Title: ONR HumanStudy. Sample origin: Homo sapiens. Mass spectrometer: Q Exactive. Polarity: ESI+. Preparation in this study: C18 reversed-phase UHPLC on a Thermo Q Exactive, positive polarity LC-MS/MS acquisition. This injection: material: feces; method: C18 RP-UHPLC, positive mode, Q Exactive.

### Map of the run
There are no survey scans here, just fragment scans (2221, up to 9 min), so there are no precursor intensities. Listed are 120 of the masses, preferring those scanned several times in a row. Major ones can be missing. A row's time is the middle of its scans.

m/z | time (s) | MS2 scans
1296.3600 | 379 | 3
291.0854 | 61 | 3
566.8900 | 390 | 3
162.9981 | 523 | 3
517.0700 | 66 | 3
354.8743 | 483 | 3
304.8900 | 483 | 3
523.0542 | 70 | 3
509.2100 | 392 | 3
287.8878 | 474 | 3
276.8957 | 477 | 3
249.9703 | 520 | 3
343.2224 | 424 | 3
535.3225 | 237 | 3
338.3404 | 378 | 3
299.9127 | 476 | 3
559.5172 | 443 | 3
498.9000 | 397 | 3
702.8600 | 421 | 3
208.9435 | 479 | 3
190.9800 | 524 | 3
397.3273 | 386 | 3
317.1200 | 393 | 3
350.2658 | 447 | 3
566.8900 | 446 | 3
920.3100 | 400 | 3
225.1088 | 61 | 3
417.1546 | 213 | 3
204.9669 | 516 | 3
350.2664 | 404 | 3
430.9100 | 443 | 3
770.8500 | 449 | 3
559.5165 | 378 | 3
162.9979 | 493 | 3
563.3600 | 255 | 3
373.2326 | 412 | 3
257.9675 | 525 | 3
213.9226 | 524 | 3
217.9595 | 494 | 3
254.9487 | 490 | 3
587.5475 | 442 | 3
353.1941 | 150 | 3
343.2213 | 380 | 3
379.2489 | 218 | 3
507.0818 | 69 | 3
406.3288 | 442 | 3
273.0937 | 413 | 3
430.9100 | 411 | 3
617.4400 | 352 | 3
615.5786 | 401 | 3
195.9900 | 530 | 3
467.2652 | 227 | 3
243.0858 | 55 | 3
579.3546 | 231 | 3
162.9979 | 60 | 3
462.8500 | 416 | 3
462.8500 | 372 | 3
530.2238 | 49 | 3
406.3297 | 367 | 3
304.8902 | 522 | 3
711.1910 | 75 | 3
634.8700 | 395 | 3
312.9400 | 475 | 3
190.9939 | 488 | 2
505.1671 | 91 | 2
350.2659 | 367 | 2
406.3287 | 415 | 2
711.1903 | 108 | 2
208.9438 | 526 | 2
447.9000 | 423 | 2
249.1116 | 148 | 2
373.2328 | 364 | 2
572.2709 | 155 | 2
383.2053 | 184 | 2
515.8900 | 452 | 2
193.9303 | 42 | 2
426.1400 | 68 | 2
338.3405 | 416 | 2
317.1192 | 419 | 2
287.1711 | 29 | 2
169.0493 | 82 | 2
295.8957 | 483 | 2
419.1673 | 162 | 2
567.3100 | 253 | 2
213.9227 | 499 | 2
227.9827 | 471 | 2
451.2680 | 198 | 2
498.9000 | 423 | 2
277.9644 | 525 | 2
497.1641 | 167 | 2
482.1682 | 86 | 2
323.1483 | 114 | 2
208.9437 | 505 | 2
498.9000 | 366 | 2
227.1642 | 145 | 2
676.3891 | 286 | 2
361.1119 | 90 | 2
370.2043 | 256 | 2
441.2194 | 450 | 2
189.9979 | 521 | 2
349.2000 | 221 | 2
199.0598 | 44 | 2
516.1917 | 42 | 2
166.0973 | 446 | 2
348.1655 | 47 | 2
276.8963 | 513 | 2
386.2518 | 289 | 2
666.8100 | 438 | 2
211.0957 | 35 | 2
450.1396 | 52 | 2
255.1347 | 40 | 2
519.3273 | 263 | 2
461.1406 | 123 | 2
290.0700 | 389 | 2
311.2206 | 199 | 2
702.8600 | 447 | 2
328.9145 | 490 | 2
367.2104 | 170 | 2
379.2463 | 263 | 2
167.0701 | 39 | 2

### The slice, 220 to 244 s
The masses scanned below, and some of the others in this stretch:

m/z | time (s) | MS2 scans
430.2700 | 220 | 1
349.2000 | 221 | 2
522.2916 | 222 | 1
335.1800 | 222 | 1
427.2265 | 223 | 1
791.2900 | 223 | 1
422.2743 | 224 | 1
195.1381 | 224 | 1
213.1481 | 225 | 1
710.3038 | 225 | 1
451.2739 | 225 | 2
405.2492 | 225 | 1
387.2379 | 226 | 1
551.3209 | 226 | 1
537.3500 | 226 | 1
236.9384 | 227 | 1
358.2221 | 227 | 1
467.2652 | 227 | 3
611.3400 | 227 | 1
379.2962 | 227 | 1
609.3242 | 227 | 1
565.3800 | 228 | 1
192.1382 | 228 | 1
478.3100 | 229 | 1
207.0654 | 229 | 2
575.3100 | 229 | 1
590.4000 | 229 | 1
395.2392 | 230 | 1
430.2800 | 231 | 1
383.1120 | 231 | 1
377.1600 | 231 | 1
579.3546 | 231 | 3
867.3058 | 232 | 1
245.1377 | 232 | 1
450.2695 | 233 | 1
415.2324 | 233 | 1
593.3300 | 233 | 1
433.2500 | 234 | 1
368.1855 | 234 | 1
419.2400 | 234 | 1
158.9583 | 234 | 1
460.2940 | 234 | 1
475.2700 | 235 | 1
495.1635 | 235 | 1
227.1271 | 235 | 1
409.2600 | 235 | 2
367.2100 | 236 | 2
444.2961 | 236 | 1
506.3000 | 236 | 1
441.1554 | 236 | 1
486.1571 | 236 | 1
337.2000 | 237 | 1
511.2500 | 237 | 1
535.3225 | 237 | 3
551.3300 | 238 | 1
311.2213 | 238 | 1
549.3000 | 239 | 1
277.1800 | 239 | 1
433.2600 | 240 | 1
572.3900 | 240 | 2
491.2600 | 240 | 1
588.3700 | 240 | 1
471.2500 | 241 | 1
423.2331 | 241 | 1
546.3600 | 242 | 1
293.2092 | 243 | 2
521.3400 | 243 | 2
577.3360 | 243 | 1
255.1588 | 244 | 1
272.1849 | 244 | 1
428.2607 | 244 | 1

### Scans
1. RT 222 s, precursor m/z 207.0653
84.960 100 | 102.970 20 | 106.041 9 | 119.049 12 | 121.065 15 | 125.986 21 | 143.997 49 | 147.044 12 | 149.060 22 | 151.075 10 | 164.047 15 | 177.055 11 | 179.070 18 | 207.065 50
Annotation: Ion formula probably C11H11O4+. Much of the strong signal is not assigned to this ion.

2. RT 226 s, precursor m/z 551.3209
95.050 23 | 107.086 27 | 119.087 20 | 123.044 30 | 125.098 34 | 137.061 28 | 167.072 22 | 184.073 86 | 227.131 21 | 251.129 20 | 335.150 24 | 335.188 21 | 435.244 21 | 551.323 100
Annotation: Fragments with one fitting formula: 107.086 C8H11+. No confident formula. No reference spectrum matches.

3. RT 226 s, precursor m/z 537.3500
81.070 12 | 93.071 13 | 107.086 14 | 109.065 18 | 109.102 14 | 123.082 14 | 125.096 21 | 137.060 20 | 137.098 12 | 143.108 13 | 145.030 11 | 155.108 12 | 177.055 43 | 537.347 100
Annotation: Fragments with one fitting formula: 155.108 C9H15O2+, 123.082 C8H11O+, 109.102 C8H13+, 107.086 C8H11+, 93.071 C7H9+, 81.070 C6H9+. No confident formula. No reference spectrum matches.

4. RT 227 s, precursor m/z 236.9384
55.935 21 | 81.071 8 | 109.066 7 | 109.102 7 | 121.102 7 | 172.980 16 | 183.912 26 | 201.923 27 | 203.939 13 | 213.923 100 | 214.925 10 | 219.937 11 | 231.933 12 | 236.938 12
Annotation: Reads as inorganic or metal-containing ion. (p = 0.80)

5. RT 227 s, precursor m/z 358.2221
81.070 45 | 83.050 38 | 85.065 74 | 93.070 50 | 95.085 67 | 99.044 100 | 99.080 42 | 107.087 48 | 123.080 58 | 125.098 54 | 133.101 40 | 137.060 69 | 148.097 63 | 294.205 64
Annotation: Ion formula probably C18H32NO6+. (p = 0.59).
Peaks: 294.205: C17H28NO3+ (loss of CH2O2 + H2O) | 148.097: C6H14NO3+ | 137.060: C8H9O2+ | 133.101: C10H13+ | 123.080: C8H11O+ | 107.087: C8H11+ | 99.080: C6H11O+ | 99.044: C5H7O2+ | 95.085: C7H11+ | 93.070: C7H9+ | 85.065: C5H9O+ | 83.050: C5H7O+ | 81.070: C6H9+

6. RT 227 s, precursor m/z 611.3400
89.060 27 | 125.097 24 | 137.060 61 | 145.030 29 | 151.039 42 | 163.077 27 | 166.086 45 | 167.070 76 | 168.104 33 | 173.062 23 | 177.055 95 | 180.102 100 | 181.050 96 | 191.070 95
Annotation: Likely formula C33H46N4O7 ([M+H]+, ion C33H47N4O7+). A better scan would help confirm this. (p = 0.71).
Peaks: 191.070: C11H11O3+ | 180.102: C10H14NO2+ | 177.055: C10H9O3+ | 167.070: C9H11O3+ | 166.086: C9H12NO2+ | 151.039: C8H7O3+ | 137.060: C8H9O2+ | 125.097: C8H13O+

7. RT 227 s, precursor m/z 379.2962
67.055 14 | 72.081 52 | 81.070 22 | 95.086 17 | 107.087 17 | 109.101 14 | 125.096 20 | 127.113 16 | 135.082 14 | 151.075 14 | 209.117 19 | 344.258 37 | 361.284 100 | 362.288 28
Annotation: Ion formula probably C22H39N2O3+. A better scan would help confirm this. (p = 0.77).
Peaks: 361.284: C22H37N2O2+ (loss of H2O) | 344.258: C22H34NO2+ (loss of H2O + NH3) | 209.117: C12H17O3+ (loss of C10H22N2) | 151.075: C9H11O2+ | 125.096: C8H13O+ | 109.101: C8H13+ | 107.087: C8H11+ | 95.086: C7H11+ | 81.070: C6H9+ | 72.081: C4H10N+ | 67.055: C5H7+

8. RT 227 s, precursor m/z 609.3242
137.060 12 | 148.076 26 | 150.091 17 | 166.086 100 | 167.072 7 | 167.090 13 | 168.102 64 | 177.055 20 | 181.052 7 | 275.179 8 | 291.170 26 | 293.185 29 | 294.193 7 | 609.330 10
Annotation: Likely formula C33H44N4O7 ([M+H]+, ion C33H45N4O7+). (p = 0.86). Class: Tetrapyrroles and derivatives.
Possible structures for C33H44N4O7 [M+H]+ (probability): CCC1=C(C)C(Cc2[nH]c(Cc3[nH]c(CC4NC(=O)C(C)=C4CCO)c(C)c3CCC(=O)O)c(CCC(=O)O)c2C)NC1=O: 0.10 | something else: 0.90
Peaks: 609.330: C33H45N4O7+ (precursor) | 294.193: C13H28NO6+ | 293.185: C16H25N2O3+ | 291.170: C16H23N2O3+ | 275.179: C21H23+ | 177.055: C10H9O3+ | 168.102: C9H14NO2+ | 166.086: C9H12NO2+ | 150.091: C9H12NO+ | 148.076: C9H10NO+ | 137.060: C8H9O2+

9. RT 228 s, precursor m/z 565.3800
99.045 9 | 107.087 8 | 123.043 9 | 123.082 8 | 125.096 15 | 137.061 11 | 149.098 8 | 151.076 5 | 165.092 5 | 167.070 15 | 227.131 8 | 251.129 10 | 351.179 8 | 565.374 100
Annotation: Fragments with one fitting formula: 123.082 C8H11O+, 107.087 C8H11+, 99.045 C5H7O2+. No confident formula. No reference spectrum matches.

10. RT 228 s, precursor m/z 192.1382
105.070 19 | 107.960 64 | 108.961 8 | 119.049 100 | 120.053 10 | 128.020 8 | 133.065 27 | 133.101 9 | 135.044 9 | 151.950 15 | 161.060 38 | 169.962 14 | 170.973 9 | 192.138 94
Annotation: The ion is C12H18NO+. A better scan would help confirm this. (p = 0.94).
Peaks: 192.138: C12H18NO+ (precursor) | 133.101: C10H13+ (loss of C2H5NO) | 133.065: C9H9O+ (loss of C3H9N) | 119.049: C8H7O+ (loss of C4H11N) | 105.070: C8H9+ (loss of C4H9NO)

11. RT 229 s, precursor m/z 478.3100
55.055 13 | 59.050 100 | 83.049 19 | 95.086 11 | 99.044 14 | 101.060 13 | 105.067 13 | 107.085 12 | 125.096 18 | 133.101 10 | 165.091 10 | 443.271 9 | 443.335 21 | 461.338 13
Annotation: Fragments with one fitting formula: 133.101 C10H13+, 107.085 C8H11+, 95.086 C7H11+, 59.050 C3H7O+, 55.055 C4H7+. Candidate ion formulas, none certain: C26H44N3O3S+, score 0.08. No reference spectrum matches.

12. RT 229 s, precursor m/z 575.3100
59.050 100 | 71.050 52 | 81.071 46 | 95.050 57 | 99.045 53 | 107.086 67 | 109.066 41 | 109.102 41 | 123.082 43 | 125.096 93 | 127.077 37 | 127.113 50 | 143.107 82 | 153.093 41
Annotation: Fragments with one fitting formula: 127.113 C8H15O+, 127.077 C7H11O2+, 123.082 C8H11O+, 109.102 C8H13+, 109.066 C7H9O+, 107.086 C8H11+, 81.071 C6H9+, 59.050 C3H7O+. No confident formula. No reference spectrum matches.

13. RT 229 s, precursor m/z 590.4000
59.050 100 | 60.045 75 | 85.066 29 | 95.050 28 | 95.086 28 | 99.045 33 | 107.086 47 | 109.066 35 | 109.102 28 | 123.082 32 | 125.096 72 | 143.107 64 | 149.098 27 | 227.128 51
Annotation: Fragments with one fitting formula: 123.082 C8H11O+, 109.102 C8H13+, 109.066 C7H9O+, 107.086 C8H11+, 99.045 C5H7O2+, 95.086 C7H11+, 60.045 C2H6NO+, 59.050 C3H7O+. No confident formula. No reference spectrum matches.

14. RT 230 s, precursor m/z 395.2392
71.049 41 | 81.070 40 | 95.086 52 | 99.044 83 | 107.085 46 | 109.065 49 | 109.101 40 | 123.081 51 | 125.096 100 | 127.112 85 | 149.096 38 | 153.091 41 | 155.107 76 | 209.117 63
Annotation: Ion formula probably C22H35O6+. (p = 0.67).
Peaks: 209.117: C12H17O3+ (loss of C10H18O3) | 155.107: C9H15O2+ | 153.091: C9H13O2+ | 149.096: C10H13O+ | 127.112: C8H15O+ | 125.096: C8H13O+ | 123.081: C8H11O+ | 109.101: C8H13+ | 109.065: C7H9O+ | 107.085: C8H11+ | 99.044: C5H7O2+ | 95.086: C7H11+ | 81.070: C6H9+ | 71.049: C4H7O+

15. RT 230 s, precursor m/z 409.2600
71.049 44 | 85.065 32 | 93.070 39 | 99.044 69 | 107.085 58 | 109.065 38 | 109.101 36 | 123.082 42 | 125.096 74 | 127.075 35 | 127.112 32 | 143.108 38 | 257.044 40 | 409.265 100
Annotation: Fragments with one fitting formula: 109.101 C8H13+, 107.085 C8H11+, 93.070 C7H9+. No confident formula. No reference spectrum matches. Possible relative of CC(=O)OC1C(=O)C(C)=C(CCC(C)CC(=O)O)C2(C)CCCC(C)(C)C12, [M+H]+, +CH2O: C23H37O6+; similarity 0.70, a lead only.

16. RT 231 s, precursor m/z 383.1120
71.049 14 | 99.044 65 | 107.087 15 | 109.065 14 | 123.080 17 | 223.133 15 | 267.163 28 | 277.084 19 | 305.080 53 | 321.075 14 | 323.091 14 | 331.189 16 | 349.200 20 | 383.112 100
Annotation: Likely formula C21H18O7 ([M+H]+, ion C21H19O7+). (p = 0.74).
Peaks: 383.112: C21H19O7+ (precursor) | 323.091: C19H15O5+ (loss of C2H4O2) | 321.075: C19H13O5+ (loss of C2H6O2) | 305.080: C19H13O4+ (loss of C2H6O3) | 277.084: C18H13O3+ (loss of C3H6O4) | 123.080: C8H11O+ | 109.065: C7H9O+ | 107.087: C8H11+ | 99.044: C5H7O2+ | 71.049: C4H7O+

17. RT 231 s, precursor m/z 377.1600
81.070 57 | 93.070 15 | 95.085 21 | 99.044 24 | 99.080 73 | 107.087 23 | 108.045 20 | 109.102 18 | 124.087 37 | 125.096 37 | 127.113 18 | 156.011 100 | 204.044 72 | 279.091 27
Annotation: Ion formula probably C20H25O7+. This ion alone may not settle the call. (p = 0.84).
Peaks: 125.096: C8H13O+ | 109.102: C8H13+ | 107.087: C8H11+ | 99.080: C6H11O+ | 99.044: C5H7O2+ | 95.085: C7H11+ | 93.070: C7H9+ | 81.070: C6H9+

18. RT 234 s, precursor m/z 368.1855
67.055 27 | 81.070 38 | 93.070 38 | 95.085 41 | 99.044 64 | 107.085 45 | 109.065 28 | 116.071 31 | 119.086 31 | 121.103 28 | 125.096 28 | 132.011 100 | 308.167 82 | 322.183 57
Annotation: Ion formula probably C22H26NO4+. (p = 0.57).
Peaks: 322.183: C21H24NO2+ (loss of CH2O2) | 308.167: C20H22NO2+ (loss of C2H4O2) | 125.096: C8H13O+ | 119.086: C9H11+ | 116.071: C5H10NO2+ | 109.065: C7H9O+ | 107.085: C8H11+ | 99.044: C5H7O2+ | 95.085: C7H11+ | 93.070: C7H9+ | 81.070: C6H9+ | 67.055: C5H7+

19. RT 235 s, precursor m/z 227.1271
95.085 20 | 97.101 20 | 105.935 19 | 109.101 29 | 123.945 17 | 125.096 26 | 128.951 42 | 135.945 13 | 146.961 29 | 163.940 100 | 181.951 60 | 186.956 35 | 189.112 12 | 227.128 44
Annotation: The ion is C12H19O4+. A better scan would help confirm this. Much of the strong signal is not assigned to this ion.

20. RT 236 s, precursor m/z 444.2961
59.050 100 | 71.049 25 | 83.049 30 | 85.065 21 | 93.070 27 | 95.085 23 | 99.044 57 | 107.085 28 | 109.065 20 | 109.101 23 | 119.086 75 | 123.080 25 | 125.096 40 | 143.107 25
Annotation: Ion formula probably C23H42NO7+. This ion alone may not settle the call. (p = 0.50).
Peaks: 143.107: C8H15O2+ | 125.096: C8H13O+ | 123.080: C8H11O+ | 119.086: C9H11+ | 109.101: C8H13+ | 109.065: C7H9O+ | 107.085: C8H11+ | 99.044: C5H7O2+ | 95.085: C7H11+ | 93.070: C7H9+ | 85.065: C5H9O+ | 83.049: C5H7O+ | 71.049: C4H7O+ | 59.050: C3H7O+

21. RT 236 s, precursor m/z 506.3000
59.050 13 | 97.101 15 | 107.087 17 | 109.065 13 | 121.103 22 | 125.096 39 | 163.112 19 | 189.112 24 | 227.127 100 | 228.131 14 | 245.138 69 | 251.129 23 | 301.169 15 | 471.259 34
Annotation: Ion formula probably C24H44NO10+. (p = 0.56).
Peaks: 471.259: C24H39O9+ (loss of H2O + NH3) | 251.129: C14H19O4+ | 245.138: C12H21O5+ | 227.127: C12H19O4+ | 189.112: C9H17O4+ | 163.112: C11H15O+ | 125.096: C8H13O+ | 109.065: C7H9O+ | 107.087: C8H11+ | 97.101: C7H13+ | 59.050: C3H7O+

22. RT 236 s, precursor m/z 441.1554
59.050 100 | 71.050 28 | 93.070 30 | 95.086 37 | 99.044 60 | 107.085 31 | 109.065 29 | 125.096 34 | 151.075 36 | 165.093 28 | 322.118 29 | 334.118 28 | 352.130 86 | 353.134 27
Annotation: Fragments with one fitting formula: 95.086 C7H11+, 93.070 C7H9+, 59.050 C3H7O+. No confident formula. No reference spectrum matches.

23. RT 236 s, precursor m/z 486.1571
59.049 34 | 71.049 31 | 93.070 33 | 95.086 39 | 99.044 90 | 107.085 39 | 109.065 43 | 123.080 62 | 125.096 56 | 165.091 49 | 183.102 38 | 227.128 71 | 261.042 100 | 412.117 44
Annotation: Fragments with one fitting formula: 107.085 C8H11+, 95.086 C7H11+, 59.049 C3H7O+. No confident formula. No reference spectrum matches.

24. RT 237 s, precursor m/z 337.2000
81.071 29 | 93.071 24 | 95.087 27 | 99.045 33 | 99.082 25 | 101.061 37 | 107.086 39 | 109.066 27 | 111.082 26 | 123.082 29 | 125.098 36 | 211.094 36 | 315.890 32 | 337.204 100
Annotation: Ion formula probably C19H29O5+. (p = 0.57).
Peaks: 337.204: C19H29O5+ (precursor) | 123.082: C8H11O+ | 111.082: C7H11O+ | 109.066: C7H9O+ | 107.086: C8H11+ | 101.061: C5H9O2+ | 99.082: C6H11O+ | 99.045: C5H7O2+ | 95.087: C7H11+ | 93.071: C7H9+ | 81.071: C6H9+

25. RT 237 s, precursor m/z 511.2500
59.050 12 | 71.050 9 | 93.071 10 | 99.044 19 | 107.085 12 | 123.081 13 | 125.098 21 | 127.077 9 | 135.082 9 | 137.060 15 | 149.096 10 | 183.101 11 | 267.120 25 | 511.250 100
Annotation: Ion formula probably C24H40NaO10+. (p = 0.78).
Peaks: 511.250: C24H40NaO10+ (precursor) | 267.120: C12H20NaO5+ | 183.101: C10H15O3+ | 149.096: C10H13O+ | 137.060: C8H9O2+ | 127.077: C7H11O2+ | 123.081: C8H11O+ | 107.085: C8H11+ | 99.044: C5H7O2+ | 93.071: C7H9+ | 71.050: C4H7O+ | 59.050: C3H7O+

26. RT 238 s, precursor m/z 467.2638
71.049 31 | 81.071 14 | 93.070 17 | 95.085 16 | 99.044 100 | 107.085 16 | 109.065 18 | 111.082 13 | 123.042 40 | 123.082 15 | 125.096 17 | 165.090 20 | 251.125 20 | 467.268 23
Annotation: Fragments with one fitting formula: 123.082 C8H11O+, 111.082 C7H11O+, 107.085 C8H11+, 95.085 C7H11+, 93.070 C7H9+, 81.071 C6H9+. No confident formula. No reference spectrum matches.

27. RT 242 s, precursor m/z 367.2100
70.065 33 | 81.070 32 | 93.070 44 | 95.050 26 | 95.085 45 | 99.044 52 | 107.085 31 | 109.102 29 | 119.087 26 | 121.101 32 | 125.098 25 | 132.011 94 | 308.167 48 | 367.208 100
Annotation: Fragments with one fitting formula: 121.101 C9H13+, 109.102 C8H13+, 107.085 C8H11+, 95.085 C7H11+, 81.070 C6H9+, 70.065 C4H8N+. Often a marker: 70.065 (proline immonium); isomers are possible. No confident formula. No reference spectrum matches.

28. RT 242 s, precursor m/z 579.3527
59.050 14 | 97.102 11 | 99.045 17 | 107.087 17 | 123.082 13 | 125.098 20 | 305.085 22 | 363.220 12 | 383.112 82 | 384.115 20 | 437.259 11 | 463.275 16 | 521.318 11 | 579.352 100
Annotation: Fragments with one fitting formula: 123.082 C8H11O+, 107.087 C8H11+, 99.045 C5H7O2+, 97.102 C7H13+, 59.050 C3H7O+. No confident formula. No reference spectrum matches.

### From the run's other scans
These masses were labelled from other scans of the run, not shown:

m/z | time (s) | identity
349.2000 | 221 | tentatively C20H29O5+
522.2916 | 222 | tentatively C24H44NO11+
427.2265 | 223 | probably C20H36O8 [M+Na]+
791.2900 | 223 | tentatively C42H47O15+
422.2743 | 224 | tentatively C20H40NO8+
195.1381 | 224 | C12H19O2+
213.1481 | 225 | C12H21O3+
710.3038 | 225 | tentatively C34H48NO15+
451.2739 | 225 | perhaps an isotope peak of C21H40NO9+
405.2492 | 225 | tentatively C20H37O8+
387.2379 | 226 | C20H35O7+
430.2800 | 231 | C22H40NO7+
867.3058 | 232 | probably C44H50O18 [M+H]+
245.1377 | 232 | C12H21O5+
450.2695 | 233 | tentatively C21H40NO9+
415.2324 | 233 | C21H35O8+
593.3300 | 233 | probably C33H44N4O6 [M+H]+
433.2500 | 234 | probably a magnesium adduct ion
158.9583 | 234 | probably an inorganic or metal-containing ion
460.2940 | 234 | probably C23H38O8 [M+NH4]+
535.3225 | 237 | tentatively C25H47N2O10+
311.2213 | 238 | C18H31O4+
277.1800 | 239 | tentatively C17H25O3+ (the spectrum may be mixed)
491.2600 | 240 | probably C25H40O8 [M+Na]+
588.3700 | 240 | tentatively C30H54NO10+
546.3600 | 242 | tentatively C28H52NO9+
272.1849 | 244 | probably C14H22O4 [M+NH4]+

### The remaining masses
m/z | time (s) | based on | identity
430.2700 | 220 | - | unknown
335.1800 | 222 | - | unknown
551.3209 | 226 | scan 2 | unknown
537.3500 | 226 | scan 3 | unknown
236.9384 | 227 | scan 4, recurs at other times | probably an inorganic or metal-containing ion (perhaps background, or a peak's tail)
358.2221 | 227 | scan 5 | tentatively C18H32NO6+
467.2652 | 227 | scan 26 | unknown
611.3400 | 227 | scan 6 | probably C33H46N4O7 [M+H]+
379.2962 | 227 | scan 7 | tentatively C22H39N2O3+
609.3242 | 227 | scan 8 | probably C33H44N4O7 [M+H]+
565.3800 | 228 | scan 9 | unknown
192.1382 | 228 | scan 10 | probably C12H18NO+
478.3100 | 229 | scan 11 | unknown
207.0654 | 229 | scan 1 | tentatively C11H11O4+ (the spectrum may be mixed)
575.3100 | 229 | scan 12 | unknown
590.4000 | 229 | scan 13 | unknown
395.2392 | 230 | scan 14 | tentatively C22H35O6+
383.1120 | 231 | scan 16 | probably C21H18O7 [M+H]+
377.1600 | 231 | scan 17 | tentatively C20H25O7+
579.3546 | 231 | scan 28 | unknown
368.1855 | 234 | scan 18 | tentatively C22H26NO4+
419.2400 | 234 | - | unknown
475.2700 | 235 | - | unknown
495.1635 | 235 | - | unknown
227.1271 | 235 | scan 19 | probably C12H19O4+ (the spectrum may be mixed)
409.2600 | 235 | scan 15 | unknown
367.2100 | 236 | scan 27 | unknown
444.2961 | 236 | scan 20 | tentatively C23H42NO7+
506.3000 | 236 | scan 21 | tentatively C24H44NO10+
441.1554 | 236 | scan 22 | unknown
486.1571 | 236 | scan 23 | unknown
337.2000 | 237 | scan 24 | tentatively C19H29O5+
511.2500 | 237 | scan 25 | tentatively C24H40NaO10+
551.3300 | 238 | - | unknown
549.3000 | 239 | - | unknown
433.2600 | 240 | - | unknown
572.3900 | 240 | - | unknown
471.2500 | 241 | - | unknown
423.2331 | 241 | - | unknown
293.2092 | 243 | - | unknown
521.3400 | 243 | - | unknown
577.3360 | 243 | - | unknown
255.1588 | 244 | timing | probably [M+H]+ of the molecule that gives 272.1849 (C14H22O4)
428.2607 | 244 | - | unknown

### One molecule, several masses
- At 244 s, 2 masses probably come from one molecule, C14H22O4: 272.1849 [M+NH4]+ and 255.1588 [M+H]+.